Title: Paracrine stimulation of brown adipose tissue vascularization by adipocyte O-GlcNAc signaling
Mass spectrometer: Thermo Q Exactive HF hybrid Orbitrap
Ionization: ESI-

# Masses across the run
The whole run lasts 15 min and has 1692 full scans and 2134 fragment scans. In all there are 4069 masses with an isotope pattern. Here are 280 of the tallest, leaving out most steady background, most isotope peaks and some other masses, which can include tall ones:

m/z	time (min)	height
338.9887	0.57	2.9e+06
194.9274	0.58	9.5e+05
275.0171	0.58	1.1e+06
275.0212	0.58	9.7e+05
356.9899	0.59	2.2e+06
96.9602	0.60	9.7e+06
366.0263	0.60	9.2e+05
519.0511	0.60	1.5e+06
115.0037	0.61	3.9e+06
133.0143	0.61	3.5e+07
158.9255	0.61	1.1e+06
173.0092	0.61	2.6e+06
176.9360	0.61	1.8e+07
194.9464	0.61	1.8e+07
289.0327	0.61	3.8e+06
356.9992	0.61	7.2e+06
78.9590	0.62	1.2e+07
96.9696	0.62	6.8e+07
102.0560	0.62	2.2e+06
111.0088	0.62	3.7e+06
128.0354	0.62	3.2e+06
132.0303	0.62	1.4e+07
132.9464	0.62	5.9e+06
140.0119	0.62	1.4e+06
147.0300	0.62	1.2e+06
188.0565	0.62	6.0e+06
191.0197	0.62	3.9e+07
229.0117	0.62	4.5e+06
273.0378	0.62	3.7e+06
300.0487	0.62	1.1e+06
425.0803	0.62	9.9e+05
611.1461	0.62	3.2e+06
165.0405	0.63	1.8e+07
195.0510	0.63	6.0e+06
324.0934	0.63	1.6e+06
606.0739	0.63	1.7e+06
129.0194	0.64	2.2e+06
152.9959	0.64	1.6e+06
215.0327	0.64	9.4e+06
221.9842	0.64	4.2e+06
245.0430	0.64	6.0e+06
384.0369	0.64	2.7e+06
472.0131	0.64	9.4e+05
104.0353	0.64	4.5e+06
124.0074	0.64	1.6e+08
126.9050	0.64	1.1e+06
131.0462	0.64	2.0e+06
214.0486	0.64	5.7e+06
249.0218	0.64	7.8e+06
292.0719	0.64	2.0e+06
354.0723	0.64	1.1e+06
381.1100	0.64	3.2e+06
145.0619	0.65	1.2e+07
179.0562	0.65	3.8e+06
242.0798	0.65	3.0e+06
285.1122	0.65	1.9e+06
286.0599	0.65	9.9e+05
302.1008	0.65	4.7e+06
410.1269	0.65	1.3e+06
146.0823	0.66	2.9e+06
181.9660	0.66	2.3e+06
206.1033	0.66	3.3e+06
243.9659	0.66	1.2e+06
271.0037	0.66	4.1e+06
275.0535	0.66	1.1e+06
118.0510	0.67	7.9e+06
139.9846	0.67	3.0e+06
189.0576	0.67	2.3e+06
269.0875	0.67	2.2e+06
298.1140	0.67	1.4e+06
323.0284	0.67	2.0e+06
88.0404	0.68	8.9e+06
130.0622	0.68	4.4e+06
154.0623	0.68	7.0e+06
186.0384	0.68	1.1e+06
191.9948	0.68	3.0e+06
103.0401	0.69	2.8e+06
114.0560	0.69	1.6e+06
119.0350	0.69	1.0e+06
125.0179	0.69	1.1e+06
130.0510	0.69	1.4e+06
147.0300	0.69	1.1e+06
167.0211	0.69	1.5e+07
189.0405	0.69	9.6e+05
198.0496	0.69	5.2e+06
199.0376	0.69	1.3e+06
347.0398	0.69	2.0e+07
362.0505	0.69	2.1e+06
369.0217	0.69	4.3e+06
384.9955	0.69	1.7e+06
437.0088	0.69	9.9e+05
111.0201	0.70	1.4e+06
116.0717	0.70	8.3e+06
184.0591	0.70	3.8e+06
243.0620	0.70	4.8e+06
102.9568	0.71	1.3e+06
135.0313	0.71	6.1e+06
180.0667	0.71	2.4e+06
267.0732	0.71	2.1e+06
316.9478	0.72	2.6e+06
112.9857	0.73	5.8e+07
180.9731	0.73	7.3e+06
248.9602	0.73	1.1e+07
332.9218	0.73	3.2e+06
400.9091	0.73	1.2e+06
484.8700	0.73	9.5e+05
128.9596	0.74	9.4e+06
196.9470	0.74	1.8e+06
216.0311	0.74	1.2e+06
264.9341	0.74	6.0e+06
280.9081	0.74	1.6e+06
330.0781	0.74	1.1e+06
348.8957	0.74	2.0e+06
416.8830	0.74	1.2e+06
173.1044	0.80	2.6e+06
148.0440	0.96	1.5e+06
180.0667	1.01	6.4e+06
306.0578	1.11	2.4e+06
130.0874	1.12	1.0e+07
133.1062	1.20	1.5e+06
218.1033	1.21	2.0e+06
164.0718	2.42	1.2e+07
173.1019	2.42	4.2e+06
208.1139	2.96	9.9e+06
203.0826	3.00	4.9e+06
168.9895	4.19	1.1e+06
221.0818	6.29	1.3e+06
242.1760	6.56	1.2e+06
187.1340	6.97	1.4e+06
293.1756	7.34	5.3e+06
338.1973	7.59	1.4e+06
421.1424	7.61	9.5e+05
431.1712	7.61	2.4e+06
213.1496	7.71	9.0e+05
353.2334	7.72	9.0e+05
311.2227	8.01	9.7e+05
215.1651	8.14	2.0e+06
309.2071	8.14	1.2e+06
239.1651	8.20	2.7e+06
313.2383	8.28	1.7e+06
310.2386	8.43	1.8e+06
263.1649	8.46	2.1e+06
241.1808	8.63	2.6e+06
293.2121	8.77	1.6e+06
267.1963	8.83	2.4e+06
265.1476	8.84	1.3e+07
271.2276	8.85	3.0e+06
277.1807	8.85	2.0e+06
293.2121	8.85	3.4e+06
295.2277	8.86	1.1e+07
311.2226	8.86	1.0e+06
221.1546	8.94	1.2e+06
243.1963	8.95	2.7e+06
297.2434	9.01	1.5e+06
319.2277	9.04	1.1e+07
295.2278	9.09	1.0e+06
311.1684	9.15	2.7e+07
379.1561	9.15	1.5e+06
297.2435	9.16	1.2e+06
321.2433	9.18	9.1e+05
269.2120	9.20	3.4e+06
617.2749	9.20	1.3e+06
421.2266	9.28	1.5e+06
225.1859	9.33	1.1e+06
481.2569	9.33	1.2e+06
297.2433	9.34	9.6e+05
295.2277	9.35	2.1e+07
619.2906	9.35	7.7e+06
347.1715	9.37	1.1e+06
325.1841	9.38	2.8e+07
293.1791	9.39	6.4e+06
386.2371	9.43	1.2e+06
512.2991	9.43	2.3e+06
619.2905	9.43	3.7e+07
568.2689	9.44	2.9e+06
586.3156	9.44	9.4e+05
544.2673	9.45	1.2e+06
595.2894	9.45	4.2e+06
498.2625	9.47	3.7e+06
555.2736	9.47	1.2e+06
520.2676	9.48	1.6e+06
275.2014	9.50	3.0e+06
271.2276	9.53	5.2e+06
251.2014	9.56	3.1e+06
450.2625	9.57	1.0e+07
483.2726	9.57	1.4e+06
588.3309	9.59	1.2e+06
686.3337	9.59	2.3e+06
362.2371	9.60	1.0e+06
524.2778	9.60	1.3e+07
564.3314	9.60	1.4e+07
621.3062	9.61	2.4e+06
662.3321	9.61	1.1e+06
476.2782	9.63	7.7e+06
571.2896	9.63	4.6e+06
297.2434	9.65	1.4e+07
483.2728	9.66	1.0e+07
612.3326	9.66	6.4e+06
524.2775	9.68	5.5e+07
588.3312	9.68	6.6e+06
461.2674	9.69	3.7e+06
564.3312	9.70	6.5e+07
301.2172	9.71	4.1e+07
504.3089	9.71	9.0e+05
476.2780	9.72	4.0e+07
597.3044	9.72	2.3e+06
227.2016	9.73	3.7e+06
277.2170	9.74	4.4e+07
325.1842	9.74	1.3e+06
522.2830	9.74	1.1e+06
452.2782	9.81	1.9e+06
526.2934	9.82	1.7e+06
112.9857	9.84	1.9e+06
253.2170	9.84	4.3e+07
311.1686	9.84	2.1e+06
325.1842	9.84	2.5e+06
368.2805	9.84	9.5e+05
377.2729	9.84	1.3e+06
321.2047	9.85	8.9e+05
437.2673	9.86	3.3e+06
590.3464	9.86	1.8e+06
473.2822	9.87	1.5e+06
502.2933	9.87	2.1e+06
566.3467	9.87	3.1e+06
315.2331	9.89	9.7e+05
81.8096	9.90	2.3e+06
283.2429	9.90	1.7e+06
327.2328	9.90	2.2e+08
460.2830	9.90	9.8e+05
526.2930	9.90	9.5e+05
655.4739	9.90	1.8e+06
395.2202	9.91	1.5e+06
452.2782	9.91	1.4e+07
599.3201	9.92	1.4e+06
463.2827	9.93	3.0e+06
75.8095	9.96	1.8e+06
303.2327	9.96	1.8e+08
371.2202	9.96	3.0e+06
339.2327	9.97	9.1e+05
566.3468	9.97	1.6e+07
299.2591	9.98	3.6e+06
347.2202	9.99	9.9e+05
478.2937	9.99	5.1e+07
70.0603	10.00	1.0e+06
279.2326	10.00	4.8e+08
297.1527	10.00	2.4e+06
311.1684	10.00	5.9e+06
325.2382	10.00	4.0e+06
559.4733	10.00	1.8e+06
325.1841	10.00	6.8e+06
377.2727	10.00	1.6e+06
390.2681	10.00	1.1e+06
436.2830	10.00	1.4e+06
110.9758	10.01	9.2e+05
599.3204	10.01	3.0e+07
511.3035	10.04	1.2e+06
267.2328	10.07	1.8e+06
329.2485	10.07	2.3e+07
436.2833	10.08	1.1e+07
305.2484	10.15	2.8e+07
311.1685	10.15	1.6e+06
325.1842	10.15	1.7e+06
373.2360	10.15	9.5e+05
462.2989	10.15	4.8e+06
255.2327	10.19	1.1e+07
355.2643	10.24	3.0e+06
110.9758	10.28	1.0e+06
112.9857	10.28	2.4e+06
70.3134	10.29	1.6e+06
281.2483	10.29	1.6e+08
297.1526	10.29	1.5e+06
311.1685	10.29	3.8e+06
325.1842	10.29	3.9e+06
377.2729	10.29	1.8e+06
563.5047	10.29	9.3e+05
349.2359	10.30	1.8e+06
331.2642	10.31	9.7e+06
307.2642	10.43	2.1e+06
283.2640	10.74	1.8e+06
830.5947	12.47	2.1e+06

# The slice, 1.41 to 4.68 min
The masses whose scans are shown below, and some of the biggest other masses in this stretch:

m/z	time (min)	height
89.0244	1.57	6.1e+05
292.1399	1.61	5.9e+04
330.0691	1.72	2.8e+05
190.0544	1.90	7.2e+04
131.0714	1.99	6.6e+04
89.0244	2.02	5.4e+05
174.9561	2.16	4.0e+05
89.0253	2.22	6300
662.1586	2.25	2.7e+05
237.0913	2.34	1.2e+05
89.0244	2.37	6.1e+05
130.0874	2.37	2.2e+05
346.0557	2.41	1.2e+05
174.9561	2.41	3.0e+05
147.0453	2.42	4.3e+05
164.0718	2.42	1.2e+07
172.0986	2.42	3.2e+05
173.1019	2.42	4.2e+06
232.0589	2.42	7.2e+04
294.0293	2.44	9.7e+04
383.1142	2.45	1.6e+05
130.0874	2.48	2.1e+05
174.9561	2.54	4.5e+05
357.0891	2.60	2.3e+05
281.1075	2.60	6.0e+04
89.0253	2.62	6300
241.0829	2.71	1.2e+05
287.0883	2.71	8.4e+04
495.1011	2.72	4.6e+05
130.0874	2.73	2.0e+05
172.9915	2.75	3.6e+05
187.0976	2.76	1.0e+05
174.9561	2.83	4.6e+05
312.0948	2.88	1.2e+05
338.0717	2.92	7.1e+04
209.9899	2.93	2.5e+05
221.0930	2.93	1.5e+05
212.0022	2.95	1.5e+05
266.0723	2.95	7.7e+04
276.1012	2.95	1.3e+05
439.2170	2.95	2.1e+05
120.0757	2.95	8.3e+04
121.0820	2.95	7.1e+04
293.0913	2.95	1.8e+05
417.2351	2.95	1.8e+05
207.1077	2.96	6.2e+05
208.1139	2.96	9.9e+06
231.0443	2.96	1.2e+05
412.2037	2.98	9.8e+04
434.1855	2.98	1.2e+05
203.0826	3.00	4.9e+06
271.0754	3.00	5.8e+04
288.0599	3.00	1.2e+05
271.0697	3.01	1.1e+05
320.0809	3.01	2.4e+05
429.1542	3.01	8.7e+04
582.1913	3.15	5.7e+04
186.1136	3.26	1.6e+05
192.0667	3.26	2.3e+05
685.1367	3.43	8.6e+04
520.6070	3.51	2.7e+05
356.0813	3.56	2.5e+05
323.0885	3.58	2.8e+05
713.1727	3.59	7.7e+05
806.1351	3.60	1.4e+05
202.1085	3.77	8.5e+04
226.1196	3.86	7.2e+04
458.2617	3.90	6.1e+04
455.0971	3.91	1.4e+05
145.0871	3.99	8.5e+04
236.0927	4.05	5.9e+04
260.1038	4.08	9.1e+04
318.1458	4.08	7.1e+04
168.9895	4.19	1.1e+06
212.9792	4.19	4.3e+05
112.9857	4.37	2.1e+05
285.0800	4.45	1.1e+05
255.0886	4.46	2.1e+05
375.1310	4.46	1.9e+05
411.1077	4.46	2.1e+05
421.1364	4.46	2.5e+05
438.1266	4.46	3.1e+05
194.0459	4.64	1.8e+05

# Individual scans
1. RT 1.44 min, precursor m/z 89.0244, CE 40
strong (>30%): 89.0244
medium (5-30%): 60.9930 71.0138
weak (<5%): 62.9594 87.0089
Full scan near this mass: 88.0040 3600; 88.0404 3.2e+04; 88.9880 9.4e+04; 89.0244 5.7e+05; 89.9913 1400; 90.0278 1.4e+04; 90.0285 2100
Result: Ion C3H5O3-, likely [M-H]- of C3H6O3; structure open. Estimated probability 0.96. Likely class: Organooxygen compounds.
Peak assignments:
60.9930 CHO3- (loss of C2H4)
71.0138 C3H3O2- (loss of H2O)
89.0244 C3H5O3- precursor
Possible structures for C3H6O3 [M-H]- (probability):
Dihydroxyacetone, O=C(CO)CO: 44%
Lactic acid, CC(O)C(=O)O: 13%
Glyceraldehyde, O=CC(O)CO: 9%
not listed: 34%

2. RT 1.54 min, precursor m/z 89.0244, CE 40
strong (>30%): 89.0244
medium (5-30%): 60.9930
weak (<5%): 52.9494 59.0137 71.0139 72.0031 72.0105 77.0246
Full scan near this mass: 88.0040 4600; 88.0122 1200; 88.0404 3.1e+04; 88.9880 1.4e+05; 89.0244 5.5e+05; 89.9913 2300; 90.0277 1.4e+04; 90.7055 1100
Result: Ion formula C3H5O3-; adduct and structure open. Estimated probability 0.98.
Peak assignments:
59.0137 C2H3O2- (loss of CH2O)
60.9930 CHO3- (loss of C2H4)
71.0139 C3H3O2- (loss of H2O)
89.0244 C3H5O3- precursor
Possible structures for C3H6O3 [M-H]- (probability):
oxetane-2,2-diol, OC1(O)CCO1: 16%
3-methyloxirane-2,2-diol, CC1OC1(O)O: 10%
2-hydroperoxy-3-methyloxirane, CC1OC1OO: 6%
Methoxyacetic acid, COCC(=O)O: 6%
3-hydroperoxypropanal, O=CCCOO: 4%
not listed: 58%

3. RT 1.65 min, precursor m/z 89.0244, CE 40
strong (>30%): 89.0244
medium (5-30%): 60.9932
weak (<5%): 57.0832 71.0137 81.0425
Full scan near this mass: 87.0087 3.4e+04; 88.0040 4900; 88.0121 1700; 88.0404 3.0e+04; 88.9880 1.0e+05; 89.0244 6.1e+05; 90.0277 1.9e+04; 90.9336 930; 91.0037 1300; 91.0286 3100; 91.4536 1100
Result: Ion C3H5O3-, likely [M-H]- of C3H6O3; structure open. Estimated probability 0.98. Likely class: Organooxygen compounds.
Peak assignments:
60.9932 CHO3- (loss of C2H4)
71.0137 C3H3O2- (loss of H2O)
89.0244 C3H5O3- precursor
Possible structures for C3H6O3 [M-H]- (probability):
Dihydroxyacetone, O=C(CO)CO: 44%
3-methyloxirane-2,2-diol, CC1OC1(O)O: 9%
Glyceraldehyde, O=CC(O)CO: 8%
not listed: 39%

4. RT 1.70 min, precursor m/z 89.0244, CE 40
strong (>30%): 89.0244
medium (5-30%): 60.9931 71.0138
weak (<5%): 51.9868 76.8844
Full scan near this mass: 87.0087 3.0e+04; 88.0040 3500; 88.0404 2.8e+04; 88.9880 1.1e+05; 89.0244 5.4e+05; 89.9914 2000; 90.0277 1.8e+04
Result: Ion C3H5O3-, likely [M-H]- of C3H6O3; structure open. Estimated probability 0.98.
Peak assignments:
60.9931 CHO3- (loss of C2H4)
71.0138 C3H3O2- (loss of H2O)
89.0244 C3H5O3- precursor
Possible structures for C3H6O3 [M-H]- (probability):
Dihydroxyacetone, O=C(CO)CO: 44%
3-methyloxirane-2,2-diol, CC1OC1(O)O: 9%
Lactic acid, CC(O)C(=O)O: 6%
not listed: 41%

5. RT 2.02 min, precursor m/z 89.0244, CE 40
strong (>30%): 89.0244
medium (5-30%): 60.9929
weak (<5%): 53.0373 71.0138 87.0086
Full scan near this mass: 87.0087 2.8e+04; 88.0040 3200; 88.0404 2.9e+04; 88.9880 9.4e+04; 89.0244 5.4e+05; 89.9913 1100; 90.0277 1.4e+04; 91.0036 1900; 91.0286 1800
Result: Ion C3H5O3-, likely [M-H]- of C3H6O3; structure open. Estimated probability 0.96.
Peak assignments:
60.9929 CHO3- (loss of C2H4)
71.0138 C3H3O2- (loss of H2O)
89.0244 C3H5O3- precursor
Possible structures for C3H6O3 [M-H]- (probability):
Dihydroxyacetone, O=C(CO)CO: 44%
Lactic acid, CC(O)C(=O)O: 21%
Glyceraldehyde, O=CC(O)CO: 9%
not listed: 26%

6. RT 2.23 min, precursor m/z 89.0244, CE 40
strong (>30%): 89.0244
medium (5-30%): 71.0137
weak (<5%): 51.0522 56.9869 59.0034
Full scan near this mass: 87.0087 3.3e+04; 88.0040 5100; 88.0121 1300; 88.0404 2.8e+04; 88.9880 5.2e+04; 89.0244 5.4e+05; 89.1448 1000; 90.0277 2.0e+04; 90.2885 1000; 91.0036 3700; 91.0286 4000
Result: Ion C3H5O3-, likely [M-H]- of C3H6O3; structure open.

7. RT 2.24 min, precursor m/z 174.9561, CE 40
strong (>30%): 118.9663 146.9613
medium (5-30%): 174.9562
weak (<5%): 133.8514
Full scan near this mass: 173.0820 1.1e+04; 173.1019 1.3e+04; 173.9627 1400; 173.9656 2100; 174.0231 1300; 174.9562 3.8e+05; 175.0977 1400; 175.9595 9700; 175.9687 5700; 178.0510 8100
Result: Likely inorganic or metal-containing ion. A better scan would help confirm this. Estimated probability 0.76.

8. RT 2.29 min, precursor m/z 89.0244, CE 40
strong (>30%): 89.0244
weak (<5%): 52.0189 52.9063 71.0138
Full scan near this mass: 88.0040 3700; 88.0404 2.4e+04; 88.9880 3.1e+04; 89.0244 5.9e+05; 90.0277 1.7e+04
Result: Ion C3H5O3-, likely [M-H]- of C3H6O3; structure open.

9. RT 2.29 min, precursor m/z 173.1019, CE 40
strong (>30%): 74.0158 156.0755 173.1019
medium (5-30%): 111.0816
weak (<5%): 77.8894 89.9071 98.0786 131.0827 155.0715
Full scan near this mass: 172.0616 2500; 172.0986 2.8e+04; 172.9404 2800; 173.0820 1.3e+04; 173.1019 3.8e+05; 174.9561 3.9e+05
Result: Neutral losses: NH3 to 156.0755.

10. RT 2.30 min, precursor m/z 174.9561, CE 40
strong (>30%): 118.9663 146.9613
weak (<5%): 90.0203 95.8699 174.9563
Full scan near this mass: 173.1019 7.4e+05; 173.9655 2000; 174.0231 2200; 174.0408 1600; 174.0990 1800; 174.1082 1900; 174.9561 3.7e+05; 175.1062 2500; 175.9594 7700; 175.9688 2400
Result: Likely inorganic or metal-containing ion. Estimated probability 0.65.

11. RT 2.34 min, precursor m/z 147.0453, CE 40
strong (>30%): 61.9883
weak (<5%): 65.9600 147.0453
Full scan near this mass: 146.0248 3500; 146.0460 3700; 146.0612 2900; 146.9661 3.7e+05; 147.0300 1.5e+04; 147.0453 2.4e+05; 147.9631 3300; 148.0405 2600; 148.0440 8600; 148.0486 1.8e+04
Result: Ion formula probably C9H7O2-. A better scan would help confirm this. Some main peaks are unassigned, so the spectrum may be mixed. The spectrum may be mixed.

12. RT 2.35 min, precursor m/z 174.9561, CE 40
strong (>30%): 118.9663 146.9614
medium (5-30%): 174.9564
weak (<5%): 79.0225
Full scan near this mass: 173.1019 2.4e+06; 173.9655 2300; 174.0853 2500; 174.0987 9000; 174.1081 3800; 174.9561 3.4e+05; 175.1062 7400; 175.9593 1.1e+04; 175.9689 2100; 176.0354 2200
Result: Probably not a sample metabolite as such: calcium adduct ion, CaC3H3O6-. A better scan would help confirm this. Estimated probability 0.87.

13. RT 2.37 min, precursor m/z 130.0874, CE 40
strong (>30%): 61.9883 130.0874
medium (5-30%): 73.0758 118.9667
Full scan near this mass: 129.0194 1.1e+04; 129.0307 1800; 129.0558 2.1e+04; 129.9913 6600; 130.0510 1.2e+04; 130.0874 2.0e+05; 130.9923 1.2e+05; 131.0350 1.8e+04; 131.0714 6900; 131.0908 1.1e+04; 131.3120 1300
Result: Ion formula C6H12NO2-; adduct and structure open.

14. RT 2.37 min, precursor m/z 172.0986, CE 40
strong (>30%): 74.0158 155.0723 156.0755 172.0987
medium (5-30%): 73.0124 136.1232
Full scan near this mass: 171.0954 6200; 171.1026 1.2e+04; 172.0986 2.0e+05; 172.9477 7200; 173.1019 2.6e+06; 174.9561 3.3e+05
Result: Neutral losses: NH3 to 155.0723.

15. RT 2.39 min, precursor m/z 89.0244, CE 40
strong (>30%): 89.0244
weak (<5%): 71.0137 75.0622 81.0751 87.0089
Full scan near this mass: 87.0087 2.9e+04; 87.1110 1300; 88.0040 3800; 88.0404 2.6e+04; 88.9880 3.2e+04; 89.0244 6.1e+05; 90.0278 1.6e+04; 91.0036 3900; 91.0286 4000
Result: Ion C3H5O3-, likely [M-H]- of C3H6O3; structure open.

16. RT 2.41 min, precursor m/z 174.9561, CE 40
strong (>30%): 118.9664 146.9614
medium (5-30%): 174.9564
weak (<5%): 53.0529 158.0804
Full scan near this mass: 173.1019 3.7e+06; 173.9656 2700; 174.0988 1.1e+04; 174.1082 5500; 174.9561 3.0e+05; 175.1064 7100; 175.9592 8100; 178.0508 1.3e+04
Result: Likely inorganic or metal-containing ion. Estimated probability 0.65.

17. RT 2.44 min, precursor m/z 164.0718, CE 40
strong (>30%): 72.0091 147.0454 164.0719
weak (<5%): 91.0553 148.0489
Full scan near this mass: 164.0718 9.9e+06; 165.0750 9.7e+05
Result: [M-H]- of C9H11NO2: Phenylalanine, NC(Cc1ccccc1)C(=O)O. Estimated probability 0.97. Likely class: Carboxylic acids and derivatives.
Peak assignments:
72.0091 C2H2NO2- (loss of C7H8)
91.0553 C7H7- (loss of C2H3NO2)
147.0454 C9H7O2- (loss of NH3)
164.0719 C9H10NO2- precursor
Possible structures for C9H11NO2 [M-H]- (probability):
Phenylalanine, NC(Cc1ccccc1)C(=O)O: 97%
not listed: 3%

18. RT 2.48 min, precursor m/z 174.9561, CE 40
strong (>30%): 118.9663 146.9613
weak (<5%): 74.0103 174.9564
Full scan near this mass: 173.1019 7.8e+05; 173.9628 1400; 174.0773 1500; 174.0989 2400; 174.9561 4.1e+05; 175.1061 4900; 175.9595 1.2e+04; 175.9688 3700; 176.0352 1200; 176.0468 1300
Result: Likely inorganic or metal-containing ion. A better scan would help confirm this. Estimated probability 0.76.

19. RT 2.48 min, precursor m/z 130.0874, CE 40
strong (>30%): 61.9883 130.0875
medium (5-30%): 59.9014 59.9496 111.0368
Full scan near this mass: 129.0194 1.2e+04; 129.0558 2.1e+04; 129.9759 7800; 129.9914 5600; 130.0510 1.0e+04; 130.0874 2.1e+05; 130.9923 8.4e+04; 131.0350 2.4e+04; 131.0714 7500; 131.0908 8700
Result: Ion formula C6H12NO2-; adduct and structure open.

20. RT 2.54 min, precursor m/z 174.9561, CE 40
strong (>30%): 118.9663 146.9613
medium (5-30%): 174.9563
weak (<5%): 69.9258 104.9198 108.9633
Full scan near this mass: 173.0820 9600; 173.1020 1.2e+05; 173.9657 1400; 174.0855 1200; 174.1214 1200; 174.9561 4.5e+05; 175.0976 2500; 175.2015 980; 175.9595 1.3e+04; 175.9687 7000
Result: Likely inorganic or metal-containing ion. Estimated probability 0.65.

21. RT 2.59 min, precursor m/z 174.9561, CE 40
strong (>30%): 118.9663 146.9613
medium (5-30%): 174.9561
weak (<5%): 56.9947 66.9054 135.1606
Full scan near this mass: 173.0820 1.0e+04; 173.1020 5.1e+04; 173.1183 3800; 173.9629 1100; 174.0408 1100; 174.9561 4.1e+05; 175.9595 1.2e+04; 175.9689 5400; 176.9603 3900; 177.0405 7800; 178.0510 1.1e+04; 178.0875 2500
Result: Likely inorganic or metal-containing ion. A better scan would help confirm this. Estimated probability 0.76.

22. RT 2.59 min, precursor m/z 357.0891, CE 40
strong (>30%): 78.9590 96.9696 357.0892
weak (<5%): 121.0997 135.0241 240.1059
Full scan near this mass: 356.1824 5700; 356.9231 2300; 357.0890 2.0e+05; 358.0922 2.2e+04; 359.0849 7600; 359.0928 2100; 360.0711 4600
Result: [M-H]- of C11H23N2O7PS, probably Phosphopantetheine, CC(C)(COP(=O)(O)O)C(O)C(=O)NCCC(=O)NCCS. Estimated probability 0.77.
Peak assignments:
78.9590 O3P- metaphosphate
96.9696 H2O4P- dihydrogen phosphate
357.0892 C11H22N2O7PS- precursor
Possible structures for C11H23N2O7PS [M-H]- (probability):
Phosphopantetheine, CC(C)(COP(=O)(O)O)C(O)C(=O)NCCC(=O)NCCS: 77%
not listed: 23%

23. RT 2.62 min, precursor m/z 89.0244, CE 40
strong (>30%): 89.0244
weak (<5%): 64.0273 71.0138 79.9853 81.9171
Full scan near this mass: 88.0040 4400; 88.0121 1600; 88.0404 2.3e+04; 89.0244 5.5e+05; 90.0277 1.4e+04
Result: Ion C3H5O3-, likely [M-H]- of C3H6O3; structure open.

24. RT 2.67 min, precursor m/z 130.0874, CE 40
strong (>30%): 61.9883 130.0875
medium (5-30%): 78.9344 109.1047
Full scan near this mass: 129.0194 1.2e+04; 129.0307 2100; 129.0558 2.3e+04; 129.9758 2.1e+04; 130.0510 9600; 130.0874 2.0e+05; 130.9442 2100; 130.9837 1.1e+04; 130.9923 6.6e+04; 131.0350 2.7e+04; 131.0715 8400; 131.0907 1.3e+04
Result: Ion formula C6H12NO2-; adduct and structure open. Some main peaks are unassigned, so the spectrum may be mixed.

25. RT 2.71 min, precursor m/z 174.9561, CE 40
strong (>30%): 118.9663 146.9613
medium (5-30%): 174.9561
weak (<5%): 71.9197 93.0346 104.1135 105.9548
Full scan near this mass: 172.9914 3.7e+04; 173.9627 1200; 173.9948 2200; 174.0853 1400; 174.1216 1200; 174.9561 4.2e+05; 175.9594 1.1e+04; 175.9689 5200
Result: Probably not a sample metabolite as such: calcium adduct ion, CaC3H3O6-. Estimated probability 0.89.

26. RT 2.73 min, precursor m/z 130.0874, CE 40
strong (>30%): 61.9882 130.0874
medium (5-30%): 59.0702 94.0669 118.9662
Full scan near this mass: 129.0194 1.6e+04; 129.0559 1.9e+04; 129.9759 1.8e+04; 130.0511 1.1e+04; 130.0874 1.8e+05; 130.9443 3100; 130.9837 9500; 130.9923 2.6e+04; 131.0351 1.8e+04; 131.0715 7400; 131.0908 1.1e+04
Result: Ion formula C6H12NO2-; adduct and structure open.

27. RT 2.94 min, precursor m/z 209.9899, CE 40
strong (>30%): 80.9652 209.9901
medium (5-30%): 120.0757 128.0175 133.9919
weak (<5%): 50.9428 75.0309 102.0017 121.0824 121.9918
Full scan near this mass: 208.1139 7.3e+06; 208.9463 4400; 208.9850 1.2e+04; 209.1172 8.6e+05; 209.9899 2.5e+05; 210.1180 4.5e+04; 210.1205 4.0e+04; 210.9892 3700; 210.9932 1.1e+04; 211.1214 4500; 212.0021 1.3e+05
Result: Ion C5H8NO4S2-, likely [M-H]- of C5H9NO4S2; structure open. Estimated probability 0.98.
Peak assignments:
80.9652 HO3S-
121.9918 C2H4NO3S- (loss of C3H4OS)
128.0175 C5H6NOS- (loss of H2O3S)
133.9919 C3H4NO3S- (loss of C2H4OS)
209.9901 C5H8NO4S2- precursor

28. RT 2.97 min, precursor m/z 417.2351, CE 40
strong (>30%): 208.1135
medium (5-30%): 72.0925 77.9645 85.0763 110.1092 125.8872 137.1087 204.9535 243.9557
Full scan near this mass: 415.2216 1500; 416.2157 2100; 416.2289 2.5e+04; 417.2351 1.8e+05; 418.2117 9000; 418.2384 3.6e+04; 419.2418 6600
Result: Possibly a dimer of the ion at 208.1135. Candidate ion formulas, none certain: C18H33N4O7- 0.14.

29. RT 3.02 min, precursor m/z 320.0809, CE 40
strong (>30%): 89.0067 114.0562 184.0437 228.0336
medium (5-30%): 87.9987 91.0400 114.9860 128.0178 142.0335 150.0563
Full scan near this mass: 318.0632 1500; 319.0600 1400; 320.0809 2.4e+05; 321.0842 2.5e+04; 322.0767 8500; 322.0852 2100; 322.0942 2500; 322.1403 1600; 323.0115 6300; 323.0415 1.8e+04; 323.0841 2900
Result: C12H18NO7S- fits the precursor's mass; [M-H]- of C12H19NO7S. Structure not assigned.
Peak assignments:
89.0067 C3H5OS-
91.0400 C3H7O3-
114.0562 C5H8NO2-
114.9860 C4H3O2S-
128.0178 C5H6NOS-
142.0335 C6H8NOS-
150.0563 C8H8NO2-
184.0437 C8H10NO2S-
228.0336 C9H10NO4S- (loss of C3H8O3)

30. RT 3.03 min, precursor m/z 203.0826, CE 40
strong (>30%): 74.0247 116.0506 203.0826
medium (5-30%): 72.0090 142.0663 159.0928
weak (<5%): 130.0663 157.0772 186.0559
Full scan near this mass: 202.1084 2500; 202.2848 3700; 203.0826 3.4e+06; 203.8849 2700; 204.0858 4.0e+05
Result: Level 2: Tryptophan | C11H12N2O2 | [M-H]- | NC(Cc1c[nH]c2ccccc12)C(=O)O.
Peak assignments:
72.0090 C2H2NO2-
74.0247 C2H4NO2- glycinate
116.0506 C8H6N- (loss of C3H5NO2)
130.0663 C9H8N- (loss of C2H3NO2)
142.0663 C10H8N- (loss of CH3NO2)
157.0772 C10H9N2- (loss of CH2O2)
159.0928 C10H11N2- (loss of CO2)
186.0559 C11H8NO2- (loss of NH3)
203.0826 C11H11N2O2- precursor

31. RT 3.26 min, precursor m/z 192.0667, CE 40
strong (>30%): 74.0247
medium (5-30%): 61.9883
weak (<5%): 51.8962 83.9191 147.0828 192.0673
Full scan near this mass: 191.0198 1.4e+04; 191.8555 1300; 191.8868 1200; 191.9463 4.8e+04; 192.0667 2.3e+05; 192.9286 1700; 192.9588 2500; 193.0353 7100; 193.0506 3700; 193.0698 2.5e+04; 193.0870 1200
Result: Ion formula C10H10NO3-; adduct and structure open. Estimated probability 1.00.
Peak assignments:
74.0247 C2H4NO2-
192.0673 C10H10NO3- precursor

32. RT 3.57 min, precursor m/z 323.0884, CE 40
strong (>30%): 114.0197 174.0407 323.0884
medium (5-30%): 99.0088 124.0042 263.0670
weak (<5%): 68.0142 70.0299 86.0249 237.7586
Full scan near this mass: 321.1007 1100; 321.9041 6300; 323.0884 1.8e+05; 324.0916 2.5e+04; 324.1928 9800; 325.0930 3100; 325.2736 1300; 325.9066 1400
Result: Precursor ion composition C14H15N2O7-; no structure assigned.
Peak assignments:
70.0299 C3H4NO-
99.0088 C4H3O3-
114.0197 C4H4NO3-
174.0407 C6H8NO5-
263.0670 C12H11N2O5- (loss of C2H4O2)
323.0884 C14H15N2O7- precursor

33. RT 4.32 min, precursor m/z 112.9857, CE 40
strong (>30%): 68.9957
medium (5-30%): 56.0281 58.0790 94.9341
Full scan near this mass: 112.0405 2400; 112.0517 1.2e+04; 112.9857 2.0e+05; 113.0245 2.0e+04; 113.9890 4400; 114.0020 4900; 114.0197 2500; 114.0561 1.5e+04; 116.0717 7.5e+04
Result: Ion C2F3O2-, likely [M-H]- of C2HF3O2; structure open. Estimated probability 0.95.
Peak assignments:
68.9957 CF3- (loss of CO2)
Possible structures for C2HF3O2 [M-H]- (probability):
Trifluoroacetic acid, O=C(O)C(F)(F)F: 48%
2,2-difluoro-2-hydroxyacetyl fluoride, O=C(F)C(O)(F)F: 11%
3,3,4-trifluorodioxetane, FC1OOC1(F)F: 4%
not listed: 37%

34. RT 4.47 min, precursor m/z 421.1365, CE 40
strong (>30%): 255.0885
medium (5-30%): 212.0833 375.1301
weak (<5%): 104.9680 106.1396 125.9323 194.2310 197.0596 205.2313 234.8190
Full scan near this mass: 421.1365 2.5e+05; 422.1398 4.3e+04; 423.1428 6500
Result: Ion formula C18H21N4O8-; adduct and structure open. Estimated probability 1.00. Likely class: Pteridines and derivatives.
Peak assignments:
212.0833 C12H10N3O-
375.1301 C17H19N4O6- (loss of CH2O2)

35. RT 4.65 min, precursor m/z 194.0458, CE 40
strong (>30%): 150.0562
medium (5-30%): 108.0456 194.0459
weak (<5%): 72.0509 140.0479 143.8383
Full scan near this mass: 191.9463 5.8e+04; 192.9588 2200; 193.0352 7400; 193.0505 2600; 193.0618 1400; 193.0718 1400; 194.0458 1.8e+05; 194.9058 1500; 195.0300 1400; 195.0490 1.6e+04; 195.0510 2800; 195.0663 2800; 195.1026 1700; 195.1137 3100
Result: Ion C9H8NO4-, likely [M-H]- of C9H9NO4; structure open. Estimated probability 0.97.
Peak assignments:
108.0456 C6H6NO- (loss of C3H2O3)
150.0562 C8H8NO2- (loss of CO2)
194.0459 C9H8NO4- precursor
Possible structures for C9H9NO4 [M-H]- (probability):
N-Acetyl Mesalazine, CC(=O)Nc1ccc(O)c(C(=O)O)c1: 16%
4-acetamidosalicylic acid, CC(=O)Nc1ccc(C(=O)O)c(O)c1: 9%
not listed: 75%

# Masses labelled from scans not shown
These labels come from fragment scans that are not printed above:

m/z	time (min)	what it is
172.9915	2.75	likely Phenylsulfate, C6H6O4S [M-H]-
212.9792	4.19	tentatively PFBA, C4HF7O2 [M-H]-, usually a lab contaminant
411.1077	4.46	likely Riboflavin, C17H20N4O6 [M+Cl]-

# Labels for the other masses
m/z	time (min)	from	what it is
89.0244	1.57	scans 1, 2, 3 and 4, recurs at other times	probably C3H6O3 [M-H]- (perhaps background, or a peak's tail)
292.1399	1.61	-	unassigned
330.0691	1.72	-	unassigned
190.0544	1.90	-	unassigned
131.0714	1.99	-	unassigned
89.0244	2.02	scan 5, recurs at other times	probably C3H6O3 [M-H]- (perhaps background, or a peak's tail)
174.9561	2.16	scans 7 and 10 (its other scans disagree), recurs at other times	probably an inorganic or metal-containing ion (perhaps background, or a peak's tail)
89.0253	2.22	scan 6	probably C3H6O3 [M-H]-
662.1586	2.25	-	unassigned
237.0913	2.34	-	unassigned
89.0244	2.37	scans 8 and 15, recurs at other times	probably C3H6O3 [M-H]- (perhaps background, or a peak's tail)
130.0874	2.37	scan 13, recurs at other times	probably C6H12NO2- (perhaps background, or a peak's tail)
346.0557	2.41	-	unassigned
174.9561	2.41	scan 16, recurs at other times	probably an inorganic or metal-containing ion (perhaps background, or a peak's tail)
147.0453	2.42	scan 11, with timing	C9H7O2-, probably an in-source fragment of the molecule that gives 164.0718 (Phenylalanine)
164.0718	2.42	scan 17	Phenylalanine, C9H11NO2 [M-H]-
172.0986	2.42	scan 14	unassigned
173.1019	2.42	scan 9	unassigned
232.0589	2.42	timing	probably [M-H+HCOONa]- of the molecule that gives 164.0718 (Phenylalanine)
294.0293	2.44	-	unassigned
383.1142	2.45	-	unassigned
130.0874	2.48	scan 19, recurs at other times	probably C6H12NO2- (perhaps background, or a peak's tail)
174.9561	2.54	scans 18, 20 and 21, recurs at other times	probably an inorganic or metal-containing ion (perhaps background, or a peak's tail)
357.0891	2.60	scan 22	likely Phosphopantetheine, C11H23N2O7PS [M-H]-
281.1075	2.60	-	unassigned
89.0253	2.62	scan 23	probably C3H6O3 [M-H]-
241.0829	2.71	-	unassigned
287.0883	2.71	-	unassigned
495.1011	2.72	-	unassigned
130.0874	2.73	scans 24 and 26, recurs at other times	probably C6H12NO2- (the spectrum may be mixed) (perhaps background, or a peak's tail)
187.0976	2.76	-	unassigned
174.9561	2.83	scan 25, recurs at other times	probably a calcium adduct ion (perhaps background, or a peak's tail)
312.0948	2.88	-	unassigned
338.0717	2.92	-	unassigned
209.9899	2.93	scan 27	probably C5H9NO4S2 [M-H]-
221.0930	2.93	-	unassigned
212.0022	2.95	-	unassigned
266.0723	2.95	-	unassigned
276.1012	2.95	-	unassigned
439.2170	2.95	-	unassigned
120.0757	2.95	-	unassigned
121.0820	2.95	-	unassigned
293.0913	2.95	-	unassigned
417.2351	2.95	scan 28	unassigned
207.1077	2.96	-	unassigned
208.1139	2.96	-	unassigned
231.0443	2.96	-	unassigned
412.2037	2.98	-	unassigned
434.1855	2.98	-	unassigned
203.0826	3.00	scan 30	putatively Tryptophan, C11H12N2O2 [M-H]-
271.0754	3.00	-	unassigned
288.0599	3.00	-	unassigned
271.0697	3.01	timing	probably [M-H+HCOONa]- of the molecule that gives 203.0826 (putatively Tryptophan)
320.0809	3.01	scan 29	probably C12H19NO7S [M-H]-
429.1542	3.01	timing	probably [2M+Na-2H]- of the molecule that gives 203.0826 (putatively Tryptophan)
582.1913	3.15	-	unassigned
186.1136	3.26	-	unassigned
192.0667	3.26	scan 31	C10H10NO3-
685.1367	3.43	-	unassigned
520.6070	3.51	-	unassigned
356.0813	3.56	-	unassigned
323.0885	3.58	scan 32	C14H15N2O7-
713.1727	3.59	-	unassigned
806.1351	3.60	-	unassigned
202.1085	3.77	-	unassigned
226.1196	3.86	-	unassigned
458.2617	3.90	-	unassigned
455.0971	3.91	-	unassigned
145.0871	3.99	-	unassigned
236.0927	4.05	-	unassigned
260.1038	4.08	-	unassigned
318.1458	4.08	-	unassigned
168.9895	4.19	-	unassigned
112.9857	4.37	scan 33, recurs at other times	probably C2HF3O2 [M-H]- (perhaps background, or a peak's tail)
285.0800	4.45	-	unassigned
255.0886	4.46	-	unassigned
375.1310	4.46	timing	probably [M-H]- of the molecule that gives 411.1077 (likely Riboflavin)
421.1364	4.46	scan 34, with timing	probably [M+HCOO]- of the molecule that gives 411.1077 (likely Riboflavin)
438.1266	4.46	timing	probably [M+NO3]- of the molecule that gives 411.1077 (likely Riboflavin)
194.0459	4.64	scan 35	probably C9H9NO4 [M-H]-

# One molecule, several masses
- At 2.42 min, 3 masses probably come from one molecule, Phenylalanine (C9H11NO2): 164.0718 [M-H]-, 232.0589 [M-H+HCOONa]- and 147.0453 fragment.
- At 3.00 min, 3 masses probably come from one molecule, putatively Tryptophan (C11H12N2O2): 203.0826 [M-H]-, 271.0697 [M-H+HCOONa]- and 429.1542 [2M+Na-2H]-.
- At 4.46 min, 4 masses probably come from one molecule, likely Riboflavin (C17H20N4O6): 411.1077 [M+Cl]-, 375.1310 [M-H]-, 421.1364 [M+HCOO]- and 438.1266 [M+NO3]-.